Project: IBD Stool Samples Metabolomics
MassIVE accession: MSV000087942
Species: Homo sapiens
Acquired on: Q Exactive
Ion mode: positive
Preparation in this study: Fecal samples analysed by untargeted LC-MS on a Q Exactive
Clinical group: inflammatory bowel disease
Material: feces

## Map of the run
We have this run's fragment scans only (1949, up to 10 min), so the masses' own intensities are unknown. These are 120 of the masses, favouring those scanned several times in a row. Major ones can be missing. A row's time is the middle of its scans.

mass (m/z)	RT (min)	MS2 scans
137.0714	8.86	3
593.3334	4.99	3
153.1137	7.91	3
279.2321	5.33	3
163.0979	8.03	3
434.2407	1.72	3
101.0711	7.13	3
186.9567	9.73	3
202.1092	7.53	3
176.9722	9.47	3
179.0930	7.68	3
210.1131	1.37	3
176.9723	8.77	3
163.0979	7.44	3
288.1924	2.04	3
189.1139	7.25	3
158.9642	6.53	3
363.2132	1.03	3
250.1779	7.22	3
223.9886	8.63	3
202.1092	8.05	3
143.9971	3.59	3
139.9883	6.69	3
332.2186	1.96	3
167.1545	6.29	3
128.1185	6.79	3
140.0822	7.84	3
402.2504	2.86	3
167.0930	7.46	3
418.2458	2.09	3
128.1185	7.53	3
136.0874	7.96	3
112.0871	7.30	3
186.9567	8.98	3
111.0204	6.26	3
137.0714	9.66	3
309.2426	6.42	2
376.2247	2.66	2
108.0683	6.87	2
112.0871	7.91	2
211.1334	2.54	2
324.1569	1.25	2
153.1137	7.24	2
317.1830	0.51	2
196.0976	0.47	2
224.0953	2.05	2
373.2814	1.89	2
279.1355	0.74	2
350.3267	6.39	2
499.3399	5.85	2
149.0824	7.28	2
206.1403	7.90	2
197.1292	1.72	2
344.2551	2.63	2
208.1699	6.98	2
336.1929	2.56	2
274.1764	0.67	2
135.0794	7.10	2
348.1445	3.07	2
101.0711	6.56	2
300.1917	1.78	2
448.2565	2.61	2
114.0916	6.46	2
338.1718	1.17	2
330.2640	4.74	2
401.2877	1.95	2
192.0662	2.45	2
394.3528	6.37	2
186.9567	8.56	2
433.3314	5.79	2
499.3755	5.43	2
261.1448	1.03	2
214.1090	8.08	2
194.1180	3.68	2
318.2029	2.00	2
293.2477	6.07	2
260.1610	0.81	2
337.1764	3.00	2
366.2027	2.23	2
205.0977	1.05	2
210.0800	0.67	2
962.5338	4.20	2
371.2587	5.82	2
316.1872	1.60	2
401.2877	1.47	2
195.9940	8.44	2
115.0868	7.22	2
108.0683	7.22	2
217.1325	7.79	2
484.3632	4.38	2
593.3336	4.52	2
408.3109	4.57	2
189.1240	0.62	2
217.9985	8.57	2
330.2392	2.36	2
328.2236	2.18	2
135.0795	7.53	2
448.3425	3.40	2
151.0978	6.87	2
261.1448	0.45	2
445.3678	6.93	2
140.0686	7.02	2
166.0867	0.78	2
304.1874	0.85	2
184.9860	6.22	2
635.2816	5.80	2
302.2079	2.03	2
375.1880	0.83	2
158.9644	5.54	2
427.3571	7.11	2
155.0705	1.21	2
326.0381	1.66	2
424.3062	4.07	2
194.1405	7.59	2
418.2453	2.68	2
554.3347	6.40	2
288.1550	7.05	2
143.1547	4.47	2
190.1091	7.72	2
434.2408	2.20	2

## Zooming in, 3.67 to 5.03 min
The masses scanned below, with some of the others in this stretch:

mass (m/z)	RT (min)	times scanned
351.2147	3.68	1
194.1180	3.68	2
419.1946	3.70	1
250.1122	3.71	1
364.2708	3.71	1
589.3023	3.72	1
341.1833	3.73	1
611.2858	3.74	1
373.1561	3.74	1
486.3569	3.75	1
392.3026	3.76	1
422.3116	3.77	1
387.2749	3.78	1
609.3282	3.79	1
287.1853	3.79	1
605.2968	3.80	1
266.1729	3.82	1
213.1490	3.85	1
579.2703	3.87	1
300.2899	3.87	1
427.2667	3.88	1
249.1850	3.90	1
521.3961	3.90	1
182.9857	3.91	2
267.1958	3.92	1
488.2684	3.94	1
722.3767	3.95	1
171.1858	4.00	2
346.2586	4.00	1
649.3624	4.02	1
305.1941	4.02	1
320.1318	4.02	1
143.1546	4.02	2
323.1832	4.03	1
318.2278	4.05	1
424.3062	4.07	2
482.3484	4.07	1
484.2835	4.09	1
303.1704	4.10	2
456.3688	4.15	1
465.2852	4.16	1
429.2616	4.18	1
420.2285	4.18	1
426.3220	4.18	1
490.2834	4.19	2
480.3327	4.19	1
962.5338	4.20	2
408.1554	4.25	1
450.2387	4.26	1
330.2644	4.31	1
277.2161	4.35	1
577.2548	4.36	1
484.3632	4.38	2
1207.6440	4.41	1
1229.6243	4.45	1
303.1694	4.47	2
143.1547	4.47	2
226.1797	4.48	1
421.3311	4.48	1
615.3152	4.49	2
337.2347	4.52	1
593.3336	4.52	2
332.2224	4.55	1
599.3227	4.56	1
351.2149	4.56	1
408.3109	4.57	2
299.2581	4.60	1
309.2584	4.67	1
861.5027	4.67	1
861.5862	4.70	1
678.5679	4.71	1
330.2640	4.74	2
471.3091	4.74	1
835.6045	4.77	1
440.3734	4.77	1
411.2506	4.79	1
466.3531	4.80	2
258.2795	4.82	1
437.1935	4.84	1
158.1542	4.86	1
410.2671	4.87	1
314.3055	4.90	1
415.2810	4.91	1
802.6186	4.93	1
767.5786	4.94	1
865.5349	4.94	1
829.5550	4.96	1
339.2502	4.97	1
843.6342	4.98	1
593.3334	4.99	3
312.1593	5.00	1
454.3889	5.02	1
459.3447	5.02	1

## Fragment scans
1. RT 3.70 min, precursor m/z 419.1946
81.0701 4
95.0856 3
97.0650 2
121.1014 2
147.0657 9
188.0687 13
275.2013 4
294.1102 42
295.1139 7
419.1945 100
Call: Tentative composition C23H28N2NaO4+. (p = 0.60).
Annotated peaks:
  419.1945 = precursor
  294.1102 = C16H17NNaO3+ (loss of C7H11NO)
  188.0687 = C9H11NNaO2+
  147.0657 = C6H11O4+
  121.1014 = C9H13+
  97.0650 = C6H9O+
  95.0856 = C7H11+
  81.0701 = C6H9+

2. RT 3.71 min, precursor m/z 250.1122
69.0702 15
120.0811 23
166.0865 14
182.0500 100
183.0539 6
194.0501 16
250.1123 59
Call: Tentatively N-(3-methylbut-2-enyl)-2-methylsulfanyl-7H-purin-6-amine, CSc1nc(NCC=C(C)C)c2[nH]cnc2n1 (C11H15N5S, [M+H]+). (p = 0.59).
Ranked candidates for C11H15N5S [M+H]+:
  N-(3-methylbut-2-enyl)-2-methylsulfanyl-7H-purin-6-amine, CSc1nc(NCC=C(C)C)c2[nH]cnc2n1, p=0.59
  other, p=0.41
Annotated peaks:
  250.1123 = precursor
  194.0501 = C7H8N5S+ (loss of C4H8)
  182.0500 = C6H8N5S+ (loss of C5H8)
  120.0811 = C8H10N+ (loss of C3H6N4S)
  69.0702 = C5H9+ (loss of C6H7N5S)

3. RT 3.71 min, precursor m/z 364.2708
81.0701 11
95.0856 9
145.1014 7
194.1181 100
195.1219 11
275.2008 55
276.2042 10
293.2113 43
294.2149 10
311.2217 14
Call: Tentative composition C18H38NO6+. Another ion of the same compound would help confirm this. (p = 0.63).
Annotated peaks:
  311.2217 = C18H31O4+ (loss of 2 H2O + NH3)
  293.2113 = C18H29O3+
  275.2008 = C18H27O2+
  194.1181 = C11H16NO2+
  145.1014 = C11H13+
  95.0856 = C7H11+
  81.0701 = C6H9+

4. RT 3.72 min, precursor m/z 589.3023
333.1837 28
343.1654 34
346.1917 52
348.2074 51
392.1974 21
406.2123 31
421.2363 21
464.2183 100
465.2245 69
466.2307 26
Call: C33H41N4O6+; most likely C33H40N4O6 as [M+H]+. No structure assigned. (p = 0.82). Class: Tetrapyrroles and derivatives.
Ranked candidates for C33H40N4O6 [M+H]+:
  CC=C1C(=CC2=NC(=Cc3[nH]c(CC4NC(=O)C(CC)=C4C)c(C)c3CCC(=O)O)C(CCC(=O)O)=C2C)NC(=O)C1C (in silico), p=0.10
  other, p=0.90
Annotated peaks:
  464.2183 = C26H30N3O5+ (loss of C7H11NO)
  421.2363 = C25H31N3O3+•
  406.2123 = C24H28N3O3+ (loss of C9H13NO3)
  392.1974 = C23H26N3O3+ (loss of C10H15NO3)
  348.2074 = C22H26N3O+
  346.1917 = C22H24N3O+
  343.1654 = C19H23N2O4+
  333.1837 = C21H23N3O+•

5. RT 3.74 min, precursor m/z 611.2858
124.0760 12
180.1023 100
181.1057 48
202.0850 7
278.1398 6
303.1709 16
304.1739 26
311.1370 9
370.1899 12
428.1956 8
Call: Elutes with scan 4, and the two masses fit one molecule, C33H40N4O6, as [M+H]+ there and [M+Na]+ here. The ion is then C33H40N4NaO6+.
Ranked candidates for C33H40N4O6 [M+Na]+:
  C=CC1=C(C)C(Cc2[nH]c(Cc3[nH]c(CC4NC(=O)C(C)=C4C=C)c(C)c3CCC(=O)O)c(CCC(=O)O)c2C)NC1=O, p=0.23
  other, p=0.77
Annotated peaks:
  428.1956 = C24H27N3NaO3+ (loss of C9H13NO3)
  370.1899 = C22H25N3NaO+
  311.1370 = C16H20N2NaO3+
  304.1739 = C12H27NNaO6+
  303.1709 = C17H23N2O3+
  278.1398 = C15H20NO4+
  202.0850 = C10H13NNaO2+
  180.1023 = C10H14NO2+
  124.0760 = C7H10NO+

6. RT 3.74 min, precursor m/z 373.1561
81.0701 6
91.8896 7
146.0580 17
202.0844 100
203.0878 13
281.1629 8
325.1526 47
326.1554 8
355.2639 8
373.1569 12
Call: Precursor loses CH4S to 325.1526. Low-mass fragments fit 81.0701 C6H9+.

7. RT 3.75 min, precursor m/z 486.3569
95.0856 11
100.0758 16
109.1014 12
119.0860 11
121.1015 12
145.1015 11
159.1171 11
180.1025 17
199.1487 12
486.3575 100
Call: Low-mass fragments fit 159.1171 C12H15+, 145.1015 C11H13+, 121.1015 C9H13+, 119.0860 C9H11+, 109.1014 C8H13+, 100.0758 C5H10NO+, 95.0856 C7H11+. Formula candidates: C30H48NO4+, score 0.28.

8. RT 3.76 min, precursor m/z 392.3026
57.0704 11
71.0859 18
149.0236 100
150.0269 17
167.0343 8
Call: Tentative composition C20H42NO6+. The call may need more than this one scan.

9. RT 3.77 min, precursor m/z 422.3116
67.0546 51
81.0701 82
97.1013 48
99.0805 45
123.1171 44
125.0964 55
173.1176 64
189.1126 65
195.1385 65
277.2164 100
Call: Probably MG 18:1;O3, C21H40O7, as [M+NH4]+. (p = 0.84).
Annotated peaks:
  277.2164 = C18H29O2+
  195.1385 = C12H19O2+
  189.1126 = C9H17O4+
  173.1176 = C9H17O3+
  125.0964 = C8H13O+
  123.1171 = C9H15+
  99.0805 = C6H11O+
  97.1013 = C7H13+
  81.0701 = C6H9+
  67.0546 = C5H7+

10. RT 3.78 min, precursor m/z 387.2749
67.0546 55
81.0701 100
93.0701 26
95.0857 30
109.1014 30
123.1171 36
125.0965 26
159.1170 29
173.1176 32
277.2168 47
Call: Elutes with scan 9, and the two masses fit one molecule, C21H40O7, as [M+NH4]+ there and [M+H-H2O]+ here. The ion is then C21H39O6+.
Annotated peaks:
  277.2168 = C18H29O2+
  173.1176 = C9H17O3+
  159.1170 = C12H15+
  125.0965 = C8H13O+
  123.1171 = C9H15+
  109.1014 = C8H13+
  95.0857 = C7H11+
  93.0701 = C7H9+
  81.0701 = C6H9+
  67.0546 = C5H7+

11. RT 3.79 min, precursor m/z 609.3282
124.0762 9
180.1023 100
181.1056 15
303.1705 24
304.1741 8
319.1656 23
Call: C33H45N4O7+; most likely C33H44N4O7 as [M+H]+. No structure assigned. (p = 0.84). Class: Tetrapyrroles and derivatives.
Annotated peaks:
  319.1656 = C17H23N2O4+
  303.1705 = C17H23N2O3+
  180.1023 = C10H14NO2+
  124.0762 = C7H10NO+

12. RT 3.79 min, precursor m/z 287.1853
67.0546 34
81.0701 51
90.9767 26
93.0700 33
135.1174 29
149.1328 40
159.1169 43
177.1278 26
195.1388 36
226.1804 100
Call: Ion formula C15H27O5+; adduct and structure open. This scan alone may not settle the call. (p = 0.94).
Annotated peaks:
  195.1388 = C12H19O2+ (loss of C3H8O3)
  177.1278 = C12H17O+
  159.1169 = C12H15+
  149.1328 = C11H17+ (loss of C4H10O5)
  135.1174 = C10H15+ (loss of C5H12O5)
  93.0700 = C7H9+ (loss of C8H18O5)
  81.0701 = C6H9+
  67.0546 = C5H7+

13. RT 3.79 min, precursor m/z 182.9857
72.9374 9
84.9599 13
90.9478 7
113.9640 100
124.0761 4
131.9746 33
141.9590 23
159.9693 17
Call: Likely inorganic or metal-containing ion. (p = 0.80)

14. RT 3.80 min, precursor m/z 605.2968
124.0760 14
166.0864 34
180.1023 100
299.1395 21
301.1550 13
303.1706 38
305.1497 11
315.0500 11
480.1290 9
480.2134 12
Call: C33H41N4O7+; most likely C33H40N4O7 as [M+H]+. No structure assigned. (p = 0.89). Class: Tetrapyrroles and derivatives.
Annotated peaks:
  480.2134 = C26H30N3O6+ (loss of C7H11NO)
  315.0500 = C16H11O7+
  305.1497 = C16H21N2O4+
  303.1706 = C17H23N2O3+
  301.1550 = C17H21N2O3+
  299.1395 = C17H19N2O3+
  180.1023 = C10H14NO2+
  166.0864 = C9H12NO2+
  124.0760 = C7H10NO+

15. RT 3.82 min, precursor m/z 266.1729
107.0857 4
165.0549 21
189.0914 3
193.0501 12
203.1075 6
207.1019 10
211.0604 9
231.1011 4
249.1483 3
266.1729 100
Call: Unassigned.

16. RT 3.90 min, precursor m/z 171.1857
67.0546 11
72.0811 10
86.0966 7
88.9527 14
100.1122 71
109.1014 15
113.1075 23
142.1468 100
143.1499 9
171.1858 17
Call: C10H23N2+; most likely C10H22N2 as [M+H]+. No structure assigned. (p = 0.86).
Ranked candidates for C10H22N2 [M+H]+:
  N,N,N',N'-tetraethylethene-1,2-diamine, CCN(C=CN(CC)CC)CC, p=0.17
  other, p=0.83
Annotated peaks:
  171.1858 = precursor
  113.1075 = C6H13N2+ (loss of C4H10)
  100.1122 = C6H14N+ (loss of C4H9N)
  86.0966 = C5H12N+ (loss of C5H11N)
  72.0811 = C4H10N+ (loss of C6H13N)
  67.0546 = C5H7+

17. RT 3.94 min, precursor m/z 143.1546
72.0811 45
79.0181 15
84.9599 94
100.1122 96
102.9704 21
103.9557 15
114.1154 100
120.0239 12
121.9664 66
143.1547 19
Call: C8H19N2+; most likely C8H18N2 as [M+H]+. No structure assigned. (p = 0.74).
Annotated peaks:
  143.1547 = precursor
  100.1122 = C6H14N+ (loss of C2H5N)
  72.0811 = C4H10N+ (loss of C4H9N)

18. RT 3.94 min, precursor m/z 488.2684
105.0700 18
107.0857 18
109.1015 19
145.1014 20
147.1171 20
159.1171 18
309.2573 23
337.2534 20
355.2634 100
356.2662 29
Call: C24H42NO7S+; most likely C24H38O7S as [M+NH4]+. No structure assigned. (p = 0.74).
Annotated peaks:
  309.2573 = C23H33+
  159.1171 = C12H15+
  147.1171 = C11H15+
  145.1014 = C11H13+
  109.1015 = C8H13+
  107.0857 = C8H11+
  105.0700 = C8H9+

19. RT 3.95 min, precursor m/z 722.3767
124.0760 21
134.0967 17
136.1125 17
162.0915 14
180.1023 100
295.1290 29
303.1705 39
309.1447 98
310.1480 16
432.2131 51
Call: Low-mass fragments fit 136.1125 C9H14N+, 134.0967 C9H12N+, 124.0760 C7H10NO+.

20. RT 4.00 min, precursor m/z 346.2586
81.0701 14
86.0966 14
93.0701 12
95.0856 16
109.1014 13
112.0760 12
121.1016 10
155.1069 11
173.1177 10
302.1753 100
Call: C18H36NO5+; most likely C18H32O5 as [M+NH4]+. No structure assigned. (p = 0.97).
Annotated peaks:
  173.1177 = C9H17O3+ (loss of C9H19NO2)
  155.1069 = C9H15O2+ (loss of C9H21NO3)
  121.1016 = C9H13+
  109.1014 = C8H13+
  95.0856 = C7H11+
  93.0701 = C7H9+
  81.0701 = C6H9+

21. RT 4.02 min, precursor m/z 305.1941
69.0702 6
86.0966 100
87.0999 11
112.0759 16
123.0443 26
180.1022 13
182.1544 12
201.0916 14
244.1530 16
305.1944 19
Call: Ion formula C18H26NO3+; adduct and structure open. The selected precursor is its M+1 isotope peak. (p = 0.90)

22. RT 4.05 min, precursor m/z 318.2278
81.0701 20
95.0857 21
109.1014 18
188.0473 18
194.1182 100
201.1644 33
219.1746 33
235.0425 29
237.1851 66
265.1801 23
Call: C16H32NO5+; most likely C16H28O5 as [M+NH4]+. No structure assigned. (p = 0.94). Class: Fatty Acyls.
Annotated peaks:
  265.1801 = C16H25O3+ (loss of 2 H2O + NH3)
  237.1851 = C15H25O2+
  219.1746 = C15H23O+
  201.1644 = C15H21+
  109.1014 = C8H13+
  95.0857 = C7H11+
  81.0701 = C6H9+

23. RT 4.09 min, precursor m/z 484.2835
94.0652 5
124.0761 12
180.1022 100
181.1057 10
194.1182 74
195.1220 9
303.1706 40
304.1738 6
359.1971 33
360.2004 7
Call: Low-mass fragments fit 124.0761 C7H10NO+, 94.0652 C6H8N+.

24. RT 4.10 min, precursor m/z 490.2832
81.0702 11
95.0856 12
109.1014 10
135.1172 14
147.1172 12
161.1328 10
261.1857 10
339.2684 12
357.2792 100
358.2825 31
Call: Ion formula C24H44NO7S+; adduct and structure open.

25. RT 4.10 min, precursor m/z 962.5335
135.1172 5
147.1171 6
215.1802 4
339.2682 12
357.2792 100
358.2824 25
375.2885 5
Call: Likely CC(CCC(=O)O)C1CCC2C3CCC4CC(OS(=O)(=O)O)CCC4(C)C3CC(O)C12C or a close isomer (C24H40O7S, [2M+NH4]+). (p = 0.78). Class: Steroids and steroid derivatives. Another ion of the same compound would help confirm this.
Annotated peaks:
  357.2792 = C24H37O2+
  339.2682 = C24H35O+
  215.1802 = C16H23+
  147.1171 = C11H15+
  135.1172 = C10H15+

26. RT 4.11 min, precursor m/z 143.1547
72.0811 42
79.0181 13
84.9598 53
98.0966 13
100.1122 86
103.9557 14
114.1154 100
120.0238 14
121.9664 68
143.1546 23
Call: C8H19N2+; most likely C8H18N2 as [M+H]+. No structure assigned. (p = 0.73).
Annotated peaks:
  143.1546 = precursor
  100.1122 = C6H14N+ (loss of C2H5N)
  98.0966 = C6H12N+ (loss of C2H7N)
  72.0811 = C4H10N+ (loss of C4H9N)

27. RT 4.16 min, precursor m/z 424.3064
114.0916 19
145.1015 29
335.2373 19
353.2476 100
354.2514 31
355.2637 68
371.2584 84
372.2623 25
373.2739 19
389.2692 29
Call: Tentatively 3-alpha-7-beta-12-keto, CC(CCC(=O)O)C1CCC2C3C(O)CC4CC(O)CCC4(C)C3CC(=O)C12C (C24H38O5, [M+NH4]+). (p = 0.62). Class: Steroids and steroid derivatives.
Ranked candidates for C24H38O5 [M+NH4]+:
  3-alpha-7-beta-12-keto, CC(CCC(=O)O)C1CCC2C3C(O)CC4CC(O)CCC4(C)C3CC(=O)C12C, p=0.62
  CC(CCC(=O)O)C1CCC2C3CCC4CC(O)CC(=O)C4(C)C3CC(O)C12C, p=0.05
  CC(CCC(=O)O)C1CCC2C3C(O)CC4CC(O)CCC4(C)C3C(=O)CC12C, p=0.04
  other, p=0.29
Annotated peaks:
  389.2692 = C24H37O4+ (loss of H2O + NH3)
  371.2584 = C24H35O3+ (loss of 2 H2O + NH3)
  353.2476 = C24H33O2+
  335.2373 = C24H31O+
  145.1015 = C11H13+

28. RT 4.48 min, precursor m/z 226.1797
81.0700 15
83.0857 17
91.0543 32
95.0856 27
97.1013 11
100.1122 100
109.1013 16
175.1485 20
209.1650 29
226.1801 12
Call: Tentative composition C13H24NO2+. (p = 0.84).
Annotated peaks:
  226.1801 = precursor
  109.1013 = C8H13+ (loss of C5H11NO2)
  100.1122 = C6H14N+ (loss of C7H10O2)
  97.1013 = C7H13+ (loss of C6H11NO2)
  95.0856 = C7H11+ (loss of C6H13NO2)
  91.0543 = C7H7+
  83.0857 = C6H11+ (loss of C7H13NO2)
  81.0700 = C6H9+ (loss of C7H15NO2)

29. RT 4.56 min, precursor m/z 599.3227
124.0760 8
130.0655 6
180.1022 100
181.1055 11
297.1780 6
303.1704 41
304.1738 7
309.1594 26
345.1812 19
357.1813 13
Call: Low-mass fragments fit 130.0655 C9H8N+, 124.0760 C7H10NO+.

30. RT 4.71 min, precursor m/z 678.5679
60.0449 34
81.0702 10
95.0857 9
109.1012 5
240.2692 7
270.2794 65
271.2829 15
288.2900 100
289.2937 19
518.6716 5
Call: Tentative composition C41H76NO6+. (p = 0.59).
Annotated peaks:
  288.2900 = C17H38NO2+
  270.2794 = C17H36NO+
  240.2692 = C16H34N+
  109.1012 = C8H13+
  95.0857 = C7H11+
  81.0702 = C6H9+
  60.0449 = C2H6NO+

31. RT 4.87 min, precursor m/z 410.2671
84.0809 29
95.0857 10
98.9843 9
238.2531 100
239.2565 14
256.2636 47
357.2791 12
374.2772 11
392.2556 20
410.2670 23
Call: Probably LPE O-14:1, C19H40NO6P, as [M+H]+. (p = 0.89).
Annotated peaks:
  410.2670 = precursor
  392.2556 = C19H39NO5P+ (loss of H2O)
  256.2636 = C16H34NO+ (loss of C3H7O5P)
  238.2531 = C16H32N+ (loss of C3H9O6P)
  98.9843 = H4O4P+
  95.0857 = C7H11+
  84.0809 = C5H10N+

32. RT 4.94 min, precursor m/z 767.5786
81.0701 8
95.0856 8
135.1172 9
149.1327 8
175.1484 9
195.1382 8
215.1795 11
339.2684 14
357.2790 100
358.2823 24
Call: Tentatively CC(CCC(=O)OC1CCC2(C)C(CCC3C2CC(O)C2(C)C(C(C)CCC(=O)O)CCC32)C1)C1CCC2C3CCC4CC(O)CCC4(C)C3CC(O)C12C or a related isomer (C48H78O7, [M+H]+). (p = 0.51). Class: Steroids and steroid derivatives.
Annotated peaks:
  357.2790 = C24H37O2+
  339.2684 = C24H35O+
  215.1795 = C16H23+
  195.1382 = C12H19O2+
  175.1484 = C13H19+
  149.1327 = C11H17+
  135.1172 = C10H15+
  95.0856 = C7H11+
  81.0701 = C6H9+

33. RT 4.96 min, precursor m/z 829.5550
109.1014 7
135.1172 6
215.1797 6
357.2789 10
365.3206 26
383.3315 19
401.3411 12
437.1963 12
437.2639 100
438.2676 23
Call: Low-mass fragments fit 135.1172 C10H15+, 109.1014 C8H13+.

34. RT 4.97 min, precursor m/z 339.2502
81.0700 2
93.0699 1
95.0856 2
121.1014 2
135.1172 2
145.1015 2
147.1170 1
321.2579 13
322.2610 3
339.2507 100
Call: Tentative composition C18H36NaO4+. This scan alone may not settle the call.

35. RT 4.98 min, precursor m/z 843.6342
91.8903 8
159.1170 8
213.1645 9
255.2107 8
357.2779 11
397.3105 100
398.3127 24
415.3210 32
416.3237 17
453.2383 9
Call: Low-mass fragments fit 159.1170 C12H15+.

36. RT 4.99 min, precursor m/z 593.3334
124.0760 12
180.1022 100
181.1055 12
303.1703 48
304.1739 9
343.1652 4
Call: Tentatively Urobilinogen, CCC1=C(C)C(Cc2[nH]c(Cc3[nH]c(CC4NC(=O)C(C)=C4CC)c(C)c3CCC(=O)O)c(CCC(=O)O)c2C)NC1=O (C33H44N4O6, [M+H]+). (p = 0.65). Class: Tetrapyrroles and derivatives.
Ranked candidates for C33H44N4O6 [M+H]+:
  Urobilinogen, CCC1=C(C)C(Cc2[nH]c(Cc3[nH]c(CC4NC(=O)C(C)=C4CC)c(C)c3CCC(=O)O)c(CCC(=O)O)c2C)NC1=O, p=0.65
  CCC1=C(C)C(Cc2[nH]c(Cc3[nH]c(CC4NC(=O)C(CC)=C4C)c(C)c3CCC(=O)O)c(CCC(=O)O)c2C)NC1=O, p=0.06
  other, p=0.29
Annotated peaks:
  343.1652 = C19H23N2O4+
  303.1703 = C17H23N2O3+
  180.1022 = C10H14NO2+
  124.0760 = C7H10NO+

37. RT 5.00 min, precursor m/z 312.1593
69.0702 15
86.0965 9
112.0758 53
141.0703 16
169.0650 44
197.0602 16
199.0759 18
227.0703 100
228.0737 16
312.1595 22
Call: Likely Piperettine, O=C(C=CC=CC=Cc1ccc2c(c1)OCO2)N1CCCCC1 (C19H21NO3, [M+H]+). (p = 0.72). Class: Benzodioxoles.
Ranked candidates for C19H21NO3 [M+H]+:
  Piperettine, O=C(C=CC=CC=Cc1ccc2c(c1)OCO2)N1CCCCC1, p=0.72
  other, p=0.28
Annotated peaks:
  312.1595 = precursor
  227.0703 = C14H11O3+ (loss of C5H11N)
  199.0759 = C13H11O2+ (loss of C6H11NO)
  197.0602 = C13H9O2+ (loss of C6H13NO)
  169.0650 = C12H9O+ (loss of C7H13NO2)
  141.0703 = C11H9+ (loss of C8H13NO3)
  112.0758 = C6H10NO+
  86.0965 = C5H12N+
  69.0702 = C5H9+

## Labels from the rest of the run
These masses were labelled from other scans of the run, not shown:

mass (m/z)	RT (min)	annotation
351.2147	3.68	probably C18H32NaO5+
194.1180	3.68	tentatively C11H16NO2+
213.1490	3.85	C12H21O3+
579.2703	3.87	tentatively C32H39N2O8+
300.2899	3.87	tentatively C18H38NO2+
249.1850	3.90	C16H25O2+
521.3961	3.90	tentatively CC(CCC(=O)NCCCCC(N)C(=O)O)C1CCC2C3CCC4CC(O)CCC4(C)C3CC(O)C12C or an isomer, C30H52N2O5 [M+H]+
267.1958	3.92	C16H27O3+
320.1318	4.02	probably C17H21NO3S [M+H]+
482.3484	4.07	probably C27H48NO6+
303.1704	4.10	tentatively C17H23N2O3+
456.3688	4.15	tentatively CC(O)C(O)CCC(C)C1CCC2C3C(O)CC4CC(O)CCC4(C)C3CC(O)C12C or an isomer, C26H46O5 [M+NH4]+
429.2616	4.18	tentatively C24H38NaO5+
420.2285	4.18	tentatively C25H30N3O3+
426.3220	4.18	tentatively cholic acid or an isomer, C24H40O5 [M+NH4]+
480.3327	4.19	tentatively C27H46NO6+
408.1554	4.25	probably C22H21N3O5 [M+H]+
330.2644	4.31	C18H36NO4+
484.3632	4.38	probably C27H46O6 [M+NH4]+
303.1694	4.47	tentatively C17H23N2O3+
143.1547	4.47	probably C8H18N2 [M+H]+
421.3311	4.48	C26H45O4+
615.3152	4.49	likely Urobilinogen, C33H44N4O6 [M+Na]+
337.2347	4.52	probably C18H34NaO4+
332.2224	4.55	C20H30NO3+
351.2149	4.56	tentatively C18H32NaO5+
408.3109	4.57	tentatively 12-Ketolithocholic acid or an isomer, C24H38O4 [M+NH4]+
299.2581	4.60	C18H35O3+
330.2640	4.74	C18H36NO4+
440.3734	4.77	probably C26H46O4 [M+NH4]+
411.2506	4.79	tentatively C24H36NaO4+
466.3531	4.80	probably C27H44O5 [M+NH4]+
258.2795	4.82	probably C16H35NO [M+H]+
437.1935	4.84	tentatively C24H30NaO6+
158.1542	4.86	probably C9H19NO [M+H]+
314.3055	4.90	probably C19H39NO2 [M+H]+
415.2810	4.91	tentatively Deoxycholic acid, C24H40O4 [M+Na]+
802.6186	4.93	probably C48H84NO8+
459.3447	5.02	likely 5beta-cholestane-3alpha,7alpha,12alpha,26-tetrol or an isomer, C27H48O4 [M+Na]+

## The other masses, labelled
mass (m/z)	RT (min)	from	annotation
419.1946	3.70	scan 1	tentatively C23H28N2NaO4+
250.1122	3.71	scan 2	tentatively N-(3-methylbut-2-enyl)-2-methylsulfanyl-7H-purin-6-amine, C11H15N5S [M+H]+
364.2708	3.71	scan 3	tentatively C18H38NO6+
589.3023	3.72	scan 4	probably C33H40N4O6 [M+H]+
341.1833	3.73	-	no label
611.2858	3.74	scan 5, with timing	probably [M+Na]+ of the molecule that gives 589.3023 (C33H40N4O6)
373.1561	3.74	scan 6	no label
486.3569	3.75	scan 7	no label
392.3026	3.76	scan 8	tentatively C20H42NO6+
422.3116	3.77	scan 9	likely MG 18:1;O3, C21H40O7 [M+NH4]+
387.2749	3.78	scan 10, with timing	probably [M+H-H2O]+ of the molecule that gives 422.3116 (likely MG 18:1;O3)
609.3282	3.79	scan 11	probably C33H44N4O7 [M+H]+
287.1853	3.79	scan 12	probably C15H27O5+
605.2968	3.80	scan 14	probably C33H40N4O7 [M+H]+
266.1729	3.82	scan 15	no label
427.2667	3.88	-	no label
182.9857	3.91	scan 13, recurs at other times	probably an inorganic or metal-containing ion (perhaps background, or a peak's tail)
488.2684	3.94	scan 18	probably C24H38O7S [M+NH4]+
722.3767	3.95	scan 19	no label
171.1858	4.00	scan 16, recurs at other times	probably C10H22N2 [M+H]+ (perhaps background, or a peak's tail)
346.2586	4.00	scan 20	probably C18H32O5 [M+NH4]+
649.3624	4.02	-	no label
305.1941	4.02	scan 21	perhaps an isotope peak of C18H26NO3+
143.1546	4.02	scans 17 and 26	probably C8H18N2 [M+H]+
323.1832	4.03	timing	probably [M+Na]+ of the molecule that gives 318.2278 (C16H28O5)
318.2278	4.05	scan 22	probably C16H28O5 [M+NH4]+
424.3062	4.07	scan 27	tentatively 3-alpha-7-beta-12-keto, C24H38O5 [M+NH4]+
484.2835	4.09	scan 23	no label
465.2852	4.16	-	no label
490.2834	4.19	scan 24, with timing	probably [M+NH4]+ of the molecule that gives 962.5338 (C24H40O7S)
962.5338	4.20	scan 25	likely CC(CCC(=O)O)C1CCC2C3CCC4CC(OS(=O)(=O)O)CCC4(C)C3CC(O)C12C or an isomer, C24H40O7S [2M+NH4]+
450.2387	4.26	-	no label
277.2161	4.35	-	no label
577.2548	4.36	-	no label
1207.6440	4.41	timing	probably [2M+Na]+ of the molecule that gives 615.3152 (likely Urobilinogen)
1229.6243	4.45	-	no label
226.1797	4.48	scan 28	tentatively C13H24NO2+
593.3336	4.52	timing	probably [M+H]+ of the molecule that gives 615.3152 (likely Urobilinogen)
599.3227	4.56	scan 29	no label
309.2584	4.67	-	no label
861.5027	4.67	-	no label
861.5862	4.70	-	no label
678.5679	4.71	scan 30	tentatively C41H76NO6+
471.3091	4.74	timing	probably [M+Na]+ of the molecule that gives 466.3531 (C27H44O5)
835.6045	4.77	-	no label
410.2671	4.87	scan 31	likely LPE O-14:1, C19H40NO6P [M+H]+
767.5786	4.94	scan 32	tentatively CC(CCC(=O)OC1CCC2(C)C(CCC3C2CC(O)C2(C)C(C(C)CCC(=O)O)CCC32)C1)C1CCC2C3CCC4CC(O)CCC4(C)C3CC(O)C12C or an isomer, C48H78O7 [M+H]+
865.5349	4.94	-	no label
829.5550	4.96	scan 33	no label
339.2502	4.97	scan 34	tentatively C18H36NaO4+
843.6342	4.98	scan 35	no label
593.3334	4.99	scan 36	tentatively Urobilinogen, C33H44N4O6 [M+H]+
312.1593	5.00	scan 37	likely Piperettine, C19H21NO3 [M+H]+
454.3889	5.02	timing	probably [M+NH4]+ of the molecule that gives 459.3447 (C27H48O4)

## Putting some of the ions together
- At 3.72 min, 2 masses probably come from one molecule, C33H40N4O6: 589.3023 [M+H]+ and 611.2858 [M+Na]+.
- At 3.77 min, 2 masses probably come from one molecule, likely MG 18:1;O3 (C21H40O7): 422.3116 [M+NH4]+ and 387.2749 [M+H-H2O]+.
- At 4.05 min, 2 masses probably come from one molecule, C16H28O5: 318.2278 [M+NH4]+ and 323.1832 [M+Na]+.
- At 4.20 min, 2 masses probably come from one molecule, likely CC(CCC(=O)O)C1CCC2C3CCC4CC(OS(=O)(=O)O)CCC4(C)C3CC(O)C12C or an isomer (C24H40O7S): 962.5338 [2M+NH4]+ and 490.2834 [M+NH4]+.
- At 4.49 min, 3 masses probably come from one molecule, likely Urobilinogen (C33H44N4O6): 615.3152 [M+Na]+, 593.3336 [M+H]+ and 1207.6440 [2M+Na]+.
- At 4.80 min, 2 masses probably come from one molecule, C27H44O5: 466.3531 [M+NH4]+ and 471.3091 [M+Na]+.
- At 5.02 min, 2 masses probably come from one molecule, likely 5beta-cholestane-3alpha,7alpha,12alpha,26-tetrol or an isomer (C27H48O4): 459.3447 [M+Na]+ and 454.3889 [M+NH4]+.